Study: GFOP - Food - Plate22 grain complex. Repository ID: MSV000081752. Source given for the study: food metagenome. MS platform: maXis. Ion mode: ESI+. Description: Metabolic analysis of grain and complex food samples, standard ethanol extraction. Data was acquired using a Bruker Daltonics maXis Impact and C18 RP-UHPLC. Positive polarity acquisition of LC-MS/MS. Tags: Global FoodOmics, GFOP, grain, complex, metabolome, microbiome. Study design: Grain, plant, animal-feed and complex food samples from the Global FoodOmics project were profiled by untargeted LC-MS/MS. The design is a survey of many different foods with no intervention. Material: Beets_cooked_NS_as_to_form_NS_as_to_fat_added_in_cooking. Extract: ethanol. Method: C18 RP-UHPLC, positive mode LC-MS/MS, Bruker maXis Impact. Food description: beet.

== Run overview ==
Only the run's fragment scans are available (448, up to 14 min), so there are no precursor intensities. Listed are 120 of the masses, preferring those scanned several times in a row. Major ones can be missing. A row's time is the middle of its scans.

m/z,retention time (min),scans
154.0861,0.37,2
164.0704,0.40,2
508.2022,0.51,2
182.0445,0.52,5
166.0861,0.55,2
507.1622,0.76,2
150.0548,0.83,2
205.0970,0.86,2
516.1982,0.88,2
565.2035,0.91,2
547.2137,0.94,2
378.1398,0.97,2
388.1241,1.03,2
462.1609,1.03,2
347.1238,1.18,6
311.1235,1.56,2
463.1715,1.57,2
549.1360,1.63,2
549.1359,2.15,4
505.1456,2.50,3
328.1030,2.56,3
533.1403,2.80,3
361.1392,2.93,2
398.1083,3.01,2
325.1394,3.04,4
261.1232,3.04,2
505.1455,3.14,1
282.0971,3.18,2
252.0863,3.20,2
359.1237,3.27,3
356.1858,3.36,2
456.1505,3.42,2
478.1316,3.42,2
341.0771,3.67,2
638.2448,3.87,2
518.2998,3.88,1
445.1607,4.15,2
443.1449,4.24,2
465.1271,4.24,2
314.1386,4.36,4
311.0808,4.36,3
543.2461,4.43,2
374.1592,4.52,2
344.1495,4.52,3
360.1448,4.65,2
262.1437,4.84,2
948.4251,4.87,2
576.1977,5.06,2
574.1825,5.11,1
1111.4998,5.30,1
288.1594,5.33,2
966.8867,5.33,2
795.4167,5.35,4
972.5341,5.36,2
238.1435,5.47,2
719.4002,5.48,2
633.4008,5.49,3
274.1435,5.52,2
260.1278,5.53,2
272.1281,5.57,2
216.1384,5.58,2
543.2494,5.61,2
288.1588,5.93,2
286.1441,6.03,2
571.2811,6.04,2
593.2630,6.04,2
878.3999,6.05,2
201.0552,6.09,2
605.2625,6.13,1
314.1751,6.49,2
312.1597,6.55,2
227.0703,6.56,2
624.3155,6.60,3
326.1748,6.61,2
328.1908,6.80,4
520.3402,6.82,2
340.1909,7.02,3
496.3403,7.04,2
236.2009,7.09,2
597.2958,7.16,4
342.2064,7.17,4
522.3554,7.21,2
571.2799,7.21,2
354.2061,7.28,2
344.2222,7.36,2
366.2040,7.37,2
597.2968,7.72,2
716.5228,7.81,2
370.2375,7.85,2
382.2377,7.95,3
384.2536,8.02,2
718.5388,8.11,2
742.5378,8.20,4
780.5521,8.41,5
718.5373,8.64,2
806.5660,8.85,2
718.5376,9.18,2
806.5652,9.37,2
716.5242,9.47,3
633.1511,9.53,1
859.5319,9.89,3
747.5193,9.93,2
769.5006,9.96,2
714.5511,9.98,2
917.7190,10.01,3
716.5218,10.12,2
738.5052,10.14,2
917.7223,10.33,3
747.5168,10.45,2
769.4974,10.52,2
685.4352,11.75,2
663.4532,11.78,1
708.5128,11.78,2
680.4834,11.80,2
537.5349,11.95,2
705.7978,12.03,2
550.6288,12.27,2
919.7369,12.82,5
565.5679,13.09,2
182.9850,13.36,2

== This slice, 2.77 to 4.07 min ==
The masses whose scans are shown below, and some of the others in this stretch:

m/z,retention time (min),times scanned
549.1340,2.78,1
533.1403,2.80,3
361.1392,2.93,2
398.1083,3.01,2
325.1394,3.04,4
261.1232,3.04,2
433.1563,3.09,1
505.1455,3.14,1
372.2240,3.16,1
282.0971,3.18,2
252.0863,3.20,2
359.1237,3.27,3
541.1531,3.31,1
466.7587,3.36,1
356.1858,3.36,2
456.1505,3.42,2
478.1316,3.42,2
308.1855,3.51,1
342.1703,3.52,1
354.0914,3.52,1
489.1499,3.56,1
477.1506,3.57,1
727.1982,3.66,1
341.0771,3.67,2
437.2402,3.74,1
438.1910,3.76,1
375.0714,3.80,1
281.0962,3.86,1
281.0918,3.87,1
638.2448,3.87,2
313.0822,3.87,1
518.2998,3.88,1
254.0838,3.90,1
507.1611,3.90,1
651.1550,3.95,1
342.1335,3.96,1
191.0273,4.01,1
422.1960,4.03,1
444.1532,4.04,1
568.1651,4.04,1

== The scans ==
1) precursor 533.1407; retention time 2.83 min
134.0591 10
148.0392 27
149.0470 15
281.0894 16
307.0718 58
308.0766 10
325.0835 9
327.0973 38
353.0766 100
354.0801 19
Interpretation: Tentative composition C24H25N2O12+. Confidence 0.67.
Fragment ions: 134.0591 C8H8NO+; 148.0392 C8H6NO2+; 149.0470 C8H7NO2+•; 281.0894 C13H15NO6+•; 307.0718 C17H11N2O4+; 327.0973 C17H15N2O5+; 353.0766 C18H13N2O6+

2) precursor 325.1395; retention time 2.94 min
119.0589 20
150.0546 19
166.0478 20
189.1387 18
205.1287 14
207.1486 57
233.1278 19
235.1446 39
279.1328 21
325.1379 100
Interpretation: Ion C15H21N2O6+, likely [M+H]+ of C15H20N2O6; structure open. Confidence 0.97.
Fragment ions: 150.0546 C8H8NO2+; 189.1387 C12H17N2+; 207.1486 C12H19N2O+; 233.1278 C13H17N2O2+ (loss of C2H4O4); 235.1446 C13H19N2O2+ (loss of C2H2O4); 279.1328 C14H19N2O4+ (loss of CH2O2); 325.1379 C15H21N2O6+ precursor
Possible structures for C15H20N2O6 [M+H]+ (probability): 0.39 CCC(C)C(N=CC=C1C=C(C(=O)O)NC(C(=O)O)C1)C(=O)O; 0.09 CC(C)CC(N=CC=C1C=C(C(=O)O)NC(C(=O)O)C1)C(=O)O; 0.52 other

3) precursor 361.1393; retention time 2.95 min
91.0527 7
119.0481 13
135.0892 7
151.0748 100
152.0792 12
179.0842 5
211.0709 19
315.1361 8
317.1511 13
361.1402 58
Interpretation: Ion C18H21N2O6+, likely [M+H]+ of C18H20N2O6; structure open. Confidence 0.88.
Fragment ions: 119.0481 C8H7O+; 151.0748 C9H11O2+; 211.0709 C9H11N2O4+; 361.1402 C18H21N2O6+ precursor
Possible structures for C18H20N2O6 [M+H]+ (probability): 0.48 betaxanthin, COc1cc(CCNC=CC2=CC(C(=O)O)=NC(C(=O)O)C2)ccc1O; 0.52 other

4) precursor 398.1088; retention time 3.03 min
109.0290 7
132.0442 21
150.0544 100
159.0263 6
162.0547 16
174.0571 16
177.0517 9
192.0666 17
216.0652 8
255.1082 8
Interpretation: Ion C17H20NO10+, likely [M+H]+ of C17H19NO10; structure open. Confidence 0.78.
Fragment ions: 109.0290 C6H5O2+; 132.0442 C8H6NO+; 150.0544 C8H8NO2+; 162.0547 C9H8NO2+; 216.0652 C12H10NO3+
Possible structures for C17H19NO10 [M+H]+ (probability): 0.44 O=C(O)CC(=O)OCC1OC(Oc2cc3cc[nH]c3cc2O)C(O)C(O)C1O; 0.05 O=C(O)CC(=O)OCC1OC(Oc2cc3[nH]ccc3cc2O)C(O)C(O)C1O (in silico); 0.51 other

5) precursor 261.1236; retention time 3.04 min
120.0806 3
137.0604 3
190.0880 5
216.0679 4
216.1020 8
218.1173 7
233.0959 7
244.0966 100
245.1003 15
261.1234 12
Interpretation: Ion C14H17N2O3+, likely [M+H]+ of C14H16N2O3; structure open. Confidence 0.76.
Fragment ions: 216.1020 C13H14NO2+ (loss of CH3NO); 218.1173 C13H16NO2+ (loss of HNCO); 244.0966 C14H14NO3+ (loss of NH3); 261.1234 C14H17N2O3+ precursor

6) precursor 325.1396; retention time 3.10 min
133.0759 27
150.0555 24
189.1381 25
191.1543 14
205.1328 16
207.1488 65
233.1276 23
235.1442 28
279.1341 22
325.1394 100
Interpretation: Ion C15H21N2O6+, likely [M+H]+ of C15H20N2O6; structure open. Confidence 0.98. Class: Carboxylic acids and derivatives.
Fragment ions: 133.0759 C8H9N2+; 150.0555 C8H8NO2+; 189.1381 C12H17N2+; 191.1543 C12H19N2+; 205.1328 C12H17N2O+; 207.1488 C12H19N2O+; 233.1276 C13H17N2O2+ (loss of C2H4O4); 235.1442 C13H19N2O2+ (loss of C2H2O4); 279.1341 C14H19N2O4+ (loss of CH2O2); 325.1394 C15H21N2O6+ precursor
Possible structures for C15H20N2O6 [M+H]+ (probability): 0.39 CCC(C)C(N=CC=C1C=C(C(=O)O)NC(C(=O)O)C1)C(=O)O; 0.09 CC(C)CC(N=CC=C1C=C(C(=O)O)NC(C(=O)O)C1)C(=O)O; 0.52 other

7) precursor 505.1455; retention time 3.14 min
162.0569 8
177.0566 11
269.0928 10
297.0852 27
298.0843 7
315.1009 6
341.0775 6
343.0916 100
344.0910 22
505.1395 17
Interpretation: Ion C23H25N2O11+, likely [M+H]+ of C23H24N2O11; structure open. Confidence 0.82.
Fragment ions: 177.0566 C13H7N+•; 269.0928 C15H13N2O3+; 297.0852 C16H13N2O4+; 315.1009 C21H15O3+; 341.0775 C17H13N2O6+; 343.0916 C17H15N2O6+; 344.0910 C21H14NO4+; 505.1395 C23H25N2O11+ precursor
Possible structures for C23H24N2O11 [M+H]+ (probability): 0.11 O=C(O)c1cc(C=CN2CCc3cc(OC4OC(CO)C(O)C(O)C4O)c(O)cc32)cc(C(=O)O)n1; 0.10 O=C(O)c1cc(C=CN2c3cc(O)c(OC4OC(CO)C(O)C(O)C4O)cc3CC2C(=O)O)ccn1; 0.79 other

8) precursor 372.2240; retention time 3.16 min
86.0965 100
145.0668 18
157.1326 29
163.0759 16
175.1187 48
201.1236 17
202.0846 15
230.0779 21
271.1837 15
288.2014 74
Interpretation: Fragments with one fitting formula: 86.0965 C5H12N+.

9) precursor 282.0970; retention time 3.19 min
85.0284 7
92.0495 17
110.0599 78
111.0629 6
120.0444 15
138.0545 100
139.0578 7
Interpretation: Tentative composition C13H16NO6+. Confidence 0.70.
Fragment ions: 85.0284 C4H5O2+; 92.0495 C6H6N+; 110.0599 C6H8NO+; 120.0444 C7H6NO+; 138.0545 C7H8NO2+

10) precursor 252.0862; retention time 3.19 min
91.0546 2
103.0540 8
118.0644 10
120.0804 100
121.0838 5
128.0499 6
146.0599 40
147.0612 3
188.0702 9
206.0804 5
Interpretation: [M+H]+ of C12H13NO5; best candidate, uncertain: n-carboxyacetyl-d-phenylalanine, O=C(O)CC(=O)NC(Cc1ccccc1)C(=O)O. Confidence 0.52.
Fragment ions: 103.0540 C8H7+; 118.0644 C8H8N+; 120.0804 C8H10N+; 128.0499 C9H6N+; 146.0599 C9H8NO+; 188.0702 C11H10NO2+ (loss of CH2O2 + H2O); 206.0804 C11H12NO3+ (loss of CH2O2)
Possible structures for C12H13NO5 [M+H]+ (probability): 0.52 n-carboxyacetyl-d-phenylalanine, O=C(O)CC(=O)NC(Cc1ccccc1)C(=O)O; 0.48 other

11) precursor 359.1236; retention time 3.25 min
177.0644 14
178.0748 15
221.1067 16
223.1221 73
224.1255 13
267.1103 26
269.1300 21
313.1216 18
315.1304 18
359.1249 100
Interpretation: The ion is C18H19N2O6+. A better scan would help confirm this.

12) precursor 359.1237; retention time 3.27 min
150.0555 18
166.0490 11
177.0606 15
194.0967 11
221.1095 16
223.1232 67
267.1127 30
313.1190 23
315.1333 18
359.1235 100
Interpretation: Ion C18H19N2O6+, likely [M+H]+ of C18H18N2O6; structure open. A better scan would help confirm this. Confidence 0.80.
Fragment ions: 150.0555 C8H8NO2+; 166.0490 C8H8NO3+; 194.0967 C14H12N+; 223.1232 C15H15N2+; 267.1127 C16H15N2O2+ (loss of C2H4O4); 313.1190 C17H17N2O4+ (loss of CH2O2); 315.1333 C17H19N2O4+ (loss of CO2); 359.1235 C18H19N2O6+ precursor

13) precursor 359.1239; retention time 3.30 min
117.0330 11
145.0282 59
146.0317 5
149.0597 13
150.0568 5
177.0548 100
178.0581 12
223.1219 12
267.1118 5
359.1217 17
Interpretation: Ion C18H19N2O6+, likely [M+H]+ of C18H18N2O6; structure open. Confidence 0.82.
Fragment ions: 117.0330 C8H5O+; 145.0282 C9H5O2+; 149.0597 C9H9O2+; 177.0548 C10H9O3+; 223.1219 C15H15N2+; 267.1118 C16H15N2O2+ (loss of C2H4O4); 359.1217 C18H19N2O6+ precursor

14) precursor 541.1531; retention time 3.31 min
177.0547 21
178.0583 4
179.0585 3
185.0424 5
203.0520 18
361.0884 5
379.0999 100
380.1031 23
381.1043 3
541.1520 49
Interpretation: Ion C22H30NaO14+, likely [M+Na]+ of C22H30O14; structure open. Confidence 0.98.
Fragment ions: 177.0547 C10H9O3+; 185.0424 C6H10NaO5+; 203.0520 C6H12NaO6+; 361.0884 C16H18NaO8+; 379.0999 C16H20NaO9+; 541.1520 C22H30NaO14+ precursor
Possible structures for C22H30O14 [M+Na]+ (probability): 0.17 Arillatose B, COc1cc(C=CC(=O)OCC2OC(OC3(CO)OC(CO)C(O)C3O)C(O)C(O)C2O)ccc1O; 0.06 COc1cc(C=CC(=O)OCC2OC(CO)(OC3OC(CO)C(O)C(O)C3O)C(O)C2O)ccc1O; 0.05 Sibiricose A5, COc1cc(C=CC(=O)OC2C(O)C(CO)OC2(CO)OC2OC(CO)C(O)C(O)C2O)ccc1O; 0.72 other

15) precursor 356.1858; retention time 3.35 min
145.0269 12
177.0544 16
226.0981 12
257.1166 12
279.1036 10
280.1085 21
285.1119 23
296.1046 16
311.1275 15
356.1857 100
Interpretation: The ion is C21H26NO4+. Confidence 1.00.
Fragment ions: 177.0544 C10H9O3+; 226.0981 C15H14O2+•; 257.1166 C16H17O3+ (loss of C5H9NO); 280.1085 C18H16O3+•; 285.1119 C17H17O4+ (loss of C4H9N); 296.1046 C18H16O4+•; 311.1275 C19H19O4+ (loss of C2H7N); 356.1857 C21H26NO4+ precursor

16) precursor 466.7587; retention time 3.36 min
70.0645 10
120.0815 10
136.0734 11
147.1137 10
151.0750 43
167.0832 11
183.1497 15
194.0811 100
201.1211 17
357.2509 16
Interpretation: Fragments with one fitting formula: 70.0645 C4H8N+.

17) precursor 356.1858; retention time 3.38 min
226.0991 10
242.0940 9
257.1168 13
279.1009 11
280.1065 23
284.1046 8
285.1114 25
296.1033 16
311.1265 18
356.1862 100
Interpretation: The ion is C21H26NO4+. Confidence 1.00.
Fragment ions: 226.0991 C15H14O2+•; 242.0940 C15H14O3+•; 257.1168 C16H17O3+ (loss of C5H9NO); 279.1009 C18H15O3+; 284.1046 C17H16O4+•; 285.1114 C17H17O4+ (loss of C4H9N); 296.1033 C18H16O4+•; 311.1265 C19H19O4+ (loss of C2H7N); 356.1862 C21H26NO4+ precursor

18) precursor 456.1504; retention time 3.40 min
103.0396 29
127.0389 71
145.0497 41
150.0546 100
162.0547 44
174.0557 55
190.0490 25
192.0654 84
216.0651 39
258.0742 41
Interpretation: Ion C20H26NO11+, likely [M+H]+ of C20H25NO11; structure open. Confidence 0.97.
Fragment ions: 103.0396 C4H7O3+; 127.0389 C6H7O3+; 145.0497 C6H9O4+; 150.0546 C8H8NO2+; 162.0547 C9H8NO2+; 174.0557 C10H8NO2+; 190.0490 C10H8NO3+; 192.0654 C10H10NO3+; 216.0651 C12H10NO3+; 258.0742 C11H14O7+•
Possible structures for C20H25NO11 [M+H]+ (probability): 0.18 CC(O)(CC(=O)O)CC(=O)OCC1OC(Oc2cc3cc[nH]c3cc2O)C(O)C(O)C1O; 0.07 CC(O)(CC(=O)O)CC(=O)OCC1OC(Oc2cc(O)c3cc[nH]c3c2)C(O)C(O)C1O (in silico); 0.75 other

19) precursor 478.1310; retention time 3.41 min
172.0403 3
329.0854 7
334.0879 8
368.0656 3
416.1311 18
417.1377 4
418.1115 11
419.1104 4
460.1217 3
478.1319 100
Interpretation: Appears at about the same time as scan 18, and the two masses fit one molecule, C20H25NO11, as [M+H]+ there and [M+Na]+ here. That would make the ion C20H25NNaO11+.
Fragment ions: 334.0879 C14H17NNaO7+; 416.1311 C19H23NNaO8+ (loss of CH2O3); 418.1115 C18H21NNaO9+ (loss of C2H4O2); 460.1217 C20H23NNaO10+ (loss of H2O); 478.1319 C20H25NNaO11+ precursor

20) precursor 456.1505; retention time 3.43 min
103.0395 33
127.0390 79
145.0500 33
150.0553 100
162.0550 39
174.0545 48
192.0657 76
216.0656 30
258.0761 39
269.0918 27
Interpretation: Ion C20H26NO11+, likely [M+H]+ of C20H25NO11; structure open. Confidence 0.97.
Fragment ions: 103.0395 C4H7O3+; 127.0390 C6H7O3+; 145.0500 C6H9O4+; 150.0553 C8H8NO2+; 162.0550 C9H8NO2+; 174.0545 C10H8NO2+; 192.0657 C10H10NO3+; 216.0656 C12H10NO3+; 258.0761 C14H12NO4+
Possible structures for C20H25NO11 [M+H]+ (probability): 0.18 CC(O)(CC(=O)O)CC(=O)OCC1OC(Oc2cc3cc[nH]c3cc2O)C(O)C(O)C1O; 0.07 CC(O)(CC(=O)O)CC(=O)OCC1OC(Oc2cc(O)c3cc[nH]c3c2)C(O)C(O)C1O (in silico); 0.75 other

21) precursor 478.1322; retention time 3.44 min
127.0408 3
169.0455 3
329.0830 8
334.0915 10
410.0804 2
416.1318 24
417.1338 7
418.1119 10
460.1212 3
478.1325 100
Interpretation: Comes out with scan 18, and the two masses fit one molecule, C20H25NO11, as [M+H]+ there and [M+Na]+ here. So this ion is probably C20H25NNaO11+.
Fragment ions: 127.0408 C9H5N+•; 329.0830 C12H18NaO9+; 334.0915 C16H16NO7+; 410.0804 C16H19NaO11+•; 416.1318 C19H23NNaO8+ (loss of CH2O3); 460.1212 C20H23NNaO10+ (loss of H2O); 478.1325 C20H25NNaO11+ precursor
Possible structures for C20H25NO11 [M+Na]+ (probability): 0.15 CC(O)(CC(=O)O)CC(=O)OCC1OC(Oc2cc3cc[nH]c3cc2O)C(O)C(O)C1O; 0.07 CC(O)(CC(=O)O)CC(=O)OCC1OC(Oc2cc(O)c3cc[nH]c3c2)C(O)C(O)C1O (in silico); 0.78 other

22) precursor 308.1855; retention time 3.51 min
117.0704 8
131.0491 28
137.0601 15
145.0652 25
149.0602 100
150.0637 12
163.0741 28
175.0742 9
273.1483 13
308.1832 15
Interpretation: The ion is C17H26NO4+. Confidence 0.99.
Fragment ions: 117.0704 C9H9+; 131.0491 C9H7O+; 137.0601 C8H9O2+; 145.0652 C10H9O+; 149.0602 C9H9O2+; 175.0742 C11H11O2+; 273.1483 C17H21O3+ (loss of H2O + NH3); 308.1832 C17H26NO4+ precursor

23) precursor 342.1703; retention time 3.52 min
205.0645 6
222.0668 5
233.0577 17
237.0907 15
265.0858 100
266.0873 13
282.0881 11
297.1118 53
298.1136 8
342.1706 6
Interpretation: The ion is C20H24NO4+. Confidence 1.00.
Fragment ions: 237.0907 C16H13O2+; 265.0858 C17H13O3+; 282.0881 C17H14O4+•; 297.1118 C18H17O4+ (loss of C2H7N); 342.1706 C20H24NO4+ precursor

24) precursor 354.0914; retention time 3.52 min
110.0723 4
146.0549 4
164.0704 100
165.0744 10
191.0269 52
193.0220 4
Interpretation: Candidate ion formulas, none certain: C15H17FN3O4S+ 0.87; C12H17N3NaO8+ 0.11. The first would be C15H16FN3O4S as [M+H]+. If C15H17FN3O4S+: peaks explained: 193.0220 C9H6FN2S+, 191.0269 C9H7N2OS+, 164.0704 C9H10NO2+, 146.0549 C4H8N3O3+.

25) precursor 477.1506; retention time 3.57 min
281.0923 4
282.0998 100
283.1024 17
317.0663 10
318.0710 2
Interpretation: Candidate ion formulas, none certain: C22H25N2O10+ 0.76. The first would be C22H24N2O10 as [M+H]+.

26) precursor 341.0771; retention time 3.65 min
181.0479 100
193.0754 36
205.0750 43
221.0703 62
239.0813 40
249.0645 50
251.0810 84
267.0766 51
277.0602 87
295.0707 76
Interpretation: Ion C17H13N2O6+, likely [M+H]+ of C17H12N2O6; structure open. Confidence 0.91.
Fragment ions: 193.0754 C13H9N2+; 205.0750 C14H9N2+; 221.0703 C14H9N2O+; 239.0813 C14H11N2O2+; 249.0645 C15H9N2O2+ (loss of C2H4O4); 251.0810 C15H11N2O2+ (loss of C2H2O4); 267.0766 C15H11N2O3+ (loss of C2H2O3); 277.0602 C16H9N2O3+ (loss of CH2O2 + H2O); 295.0707 C16H11N2O4+ (loss of CH2O2)

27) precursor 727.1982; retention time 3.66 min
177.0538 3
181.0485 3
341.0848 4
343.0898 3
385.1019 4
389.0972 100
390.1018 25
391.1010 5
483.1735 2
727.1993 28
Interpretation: Candidate ion formulas, none certain: C34H35N2O16+ 0.42.

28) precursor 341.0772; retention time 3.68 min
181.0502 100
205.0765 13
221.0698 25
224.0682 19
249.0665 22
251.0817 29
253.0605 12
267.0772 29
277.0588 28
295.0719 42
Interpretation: Ion C17H13N2O6+, likely [M+H]+ of C17H12N2O6; structure open. Confidence 0.90.
Fragment ions: 181.0502 C9H9O4+; 205.0765 C14H9N2+; 221.0698 C14H9N2O+; 249.0665 C15H9N2O2+ (loss of C2H4O4); 251.0817 C15H11N2O2+ (loss of C2H2O4); 253.0605 C14H9N2O3+ (loss of C3H4O3); 267.0772 C15H11N2O3+ (loss of C2H2O3); 277.0588 C13H11NO6+•; 295.0719 C16H11N2O4+ (loss of CH2O2)

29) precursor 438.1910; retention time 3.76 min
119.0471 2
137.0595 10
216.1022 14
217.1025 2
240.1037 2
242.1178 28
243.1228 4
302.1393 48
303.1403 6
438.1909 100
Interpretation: Tentative composition C25H28NO6+. Confidence 0.76.
Fragment ions: 137.0595 C8H9O2+; 216.1022 C13H14NO2+; 242.1178 C15H16NO2+; 302.1393 C17H20NO4+; 438.1909 C25H28NO6+ precursor

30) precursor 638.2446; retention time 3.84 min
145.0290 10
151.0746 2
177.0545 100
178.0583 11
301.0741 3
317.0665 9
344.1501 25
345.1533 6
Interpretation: Ion C30H40NO14+, likely [M+H]+ of C30H39NO14; structure open. Confidence 0.94.
Fragment ions: 145.0290 C9H5O2+; 177.0545 C10H9O3+; 317.0665 C16H13O7+; 344.1501 C19H22NO5+
Possible structures for C30H39NO14 [M+H]+ (probability): 0.14 COc1cc(C=CC(=O)NCCc2ccc(OC3OC(CO)C(O)C(O)C3OC3OCC(O)(CO)C3O)c(OC)c2)ccc1O (in silico); 0.03 COc1cc(C=CC(=O)NCCc2ccc(OC3OC(COC4OCC(O)C(O)C4O)C(O)C(O)C3O)c(OC)c2)ccc1O (in silico); 0.83 other

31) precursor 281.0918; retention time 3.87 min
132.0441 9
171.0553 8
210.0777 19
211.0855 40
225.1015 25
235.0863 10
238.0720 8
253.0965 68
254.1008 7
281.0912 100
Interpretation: Ion C16H13N2O3+, likely [M+H]+ of C16H12N2O3; structure open. Confidence 0.84.
Fragment ions: 132.0441 C8H6NO+; 171.0553 C10H7N2O+; 210.0777 C13H10N2O+•; 211.0855 C13H11N2O+ (loss of C3H2O2); 225.1015 C14H13N2O+ (loss of C2O2); 235.0863 C15H11N2O+ (loss of CH2O2); 253.0965 C15H13N2O2+ (loss of CO); 281.0912 C16H13N2O3+ precursor

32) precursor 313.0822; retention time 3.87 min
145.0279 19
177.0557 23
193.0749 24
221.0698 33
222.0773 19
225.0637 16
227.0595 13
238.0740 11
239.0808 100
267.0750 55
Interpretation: Tentative composition C16H13N2O5+. Confidence 0.76.
Fragment ions: 145.0279 C9H5O2+; 193.0749 C13H9N2+; 221.0698 C14H9N2O+ (loss of C2H4O4); 238.0740 C14H10N2O2+•; 239.0808 C14H11N2O2+ (loss of C2H2O3); 267.0750 C15H11N2O3+ (loss of CH2O2)

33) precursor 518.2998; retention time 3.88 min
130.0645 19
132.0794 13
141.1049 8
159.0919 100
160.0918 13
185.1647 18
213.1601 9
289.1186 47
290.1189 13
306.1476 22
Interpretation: Fragments with one fitting formula: 159.0919 C10H11N2+, 130.0645 C9H8N+. Possible markers: 159.0919 (tryptophan immonium), 130.0645 (indole methylene).

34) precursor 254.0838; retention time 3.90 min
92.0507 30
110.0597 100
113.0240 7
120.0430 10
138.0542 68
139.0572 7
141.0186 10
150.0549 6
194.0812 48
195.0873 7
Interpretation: Fragments with one fitting formula: 110.0597 C6H8NO+. Candidate ion formulas, none certain: C12H16NO3S+ 0.13.

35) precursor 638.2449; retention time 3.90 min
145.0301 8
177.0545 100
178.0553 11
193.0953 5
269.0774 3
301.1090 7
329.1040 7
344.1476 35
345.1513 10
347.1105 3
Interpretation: Ion C30H40NO14+, likely [M+H]+ of C30H39NO14; structure open. Confidence 0.93. Class: Organooxygen compounds.
Fragment ions: 177.0545 C10H9O3+; 344.1476 C19H22NO5+
Possible structures for C30H39NO14 [M+H]+ (probability): 0.14 COc1cc(C=CC(=O)NCCc2ccc(OC3OC(CO)C(O)C(O)C3OC3OCC(O)(CO)C3O)c(OC)c2)ccc1O (in silico); 0.03 COc1cc(C=CC(=O)NCCc2ccc(OC3OC(COC4OCC(O)C(O)C4O)C(O)C(O)C3O)c(OC)c2)ccc1O (in silico); 0.83 other

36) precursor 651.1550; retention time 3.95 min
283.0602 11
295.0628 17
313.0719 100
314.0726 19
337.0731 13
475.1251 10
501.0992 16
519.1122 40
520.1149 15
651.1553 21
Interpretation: The ion is C29H31O17+.

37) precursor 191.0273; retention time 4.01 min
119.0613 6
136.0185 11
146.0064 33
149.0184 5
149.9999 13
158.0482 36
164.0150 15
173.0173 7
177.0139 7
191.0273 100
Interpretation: Precursor loses H2O to 173.0173, HCN to 164.0150, CH3NO to 146.0064.

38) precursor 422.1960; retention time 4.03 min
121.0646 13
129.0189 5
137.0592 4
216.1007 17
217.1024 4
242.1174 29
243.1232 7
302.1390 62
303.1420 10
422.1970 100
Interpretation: Tentative composition C25H28NO5+. Confidence 0.64.
Fragment ions: 121.0646 C8H9O+; 129.0189 C5H5O4+; 137.0592 C8H9O2+; 216.1007 C13H14NO2+; 242.1174 C15H16NO2+; 302.1390 C17H20NO4+; 422.1970 C25H28NO5+ precursor

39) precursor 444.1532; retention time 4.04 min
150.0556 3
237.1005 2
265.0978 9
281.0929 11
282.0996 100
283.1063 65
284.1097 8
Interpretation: Precursor loses C6H10O5 to 282.0996. Candidate ion formulas, none certain: C18H27N3O8P+ 0.50.

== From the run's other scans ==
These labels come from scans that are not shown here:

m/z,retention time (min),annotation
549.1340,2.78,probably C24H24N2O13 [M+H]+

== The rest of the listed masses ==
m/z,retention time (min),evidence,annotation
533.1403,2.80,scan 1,tentatively C24H25N2O12+
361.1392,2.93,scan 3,probably C18H20N2O6 [M+H]+
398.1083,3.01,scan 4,probably C17H19NO10 [M+H]+
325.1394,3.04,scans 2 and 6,probably C15H20N2O6 [M+H]+
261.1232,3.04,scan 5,probably C14H16N2O3 [M+H]+
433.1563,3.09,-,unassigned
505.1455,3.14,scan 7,probably C23H24N2O11 [M+H]+
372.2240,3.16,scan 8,unassigned
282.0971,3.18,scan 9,tentatively C13H16NO6+
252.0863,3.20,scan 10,"tentatively n-carboxyacetyl-d-phenylalanine, C12H13NO5 [M+H]+"
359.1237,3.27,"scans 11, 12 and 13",probably C18H18N2O6 [M+H]+
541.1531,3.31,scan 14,probably C22H30O14 [M+Na]+
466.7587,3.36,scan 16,unassigned
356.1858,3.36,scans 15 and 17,C21H26NO4+
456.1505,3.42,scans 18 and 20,probably C20H25NO11 [M+H]+
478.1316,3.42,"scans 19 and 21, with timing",probably [M+Na]+ of the molecule that gives 456.1505 (C20H25NO11)
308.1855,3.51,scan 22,C17H26NO4+
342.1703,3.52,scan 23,C20H24NO4+
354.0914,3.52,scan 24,unassigned
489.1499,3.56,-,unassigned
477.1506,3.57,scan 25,unassigned
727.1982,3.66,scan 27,unassigned
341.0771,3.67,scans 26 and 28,probably C17H12N2O6 [M+H]+
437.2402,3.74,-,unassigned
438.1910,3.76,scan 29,tentatively C25H28NO6+
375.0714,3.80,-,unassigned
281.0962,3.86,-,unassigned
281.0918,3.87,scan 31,probably C16H12N2O3 [M+H]+
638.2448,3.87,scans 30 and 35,probably C30H39NO14 [M+H]+
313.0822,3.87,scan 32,tentatively C16H13N2O5+
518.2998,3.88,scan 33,unassigned
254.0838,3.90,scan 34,unassigned
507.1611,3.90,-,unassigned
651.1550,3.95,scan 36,probably C29H31O17+
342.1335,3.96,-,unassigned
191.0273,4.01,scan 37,unassigned
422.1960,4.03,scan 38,tentatively C25H28NO5+
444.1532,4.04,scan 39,unassigned
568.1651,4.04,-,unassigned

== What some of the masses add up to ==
- At 3.42 min, 2 masses probably come from one molecule, C20H25NO11: 456.1505 [M+H]+ and 478.1316 [M+Na]+.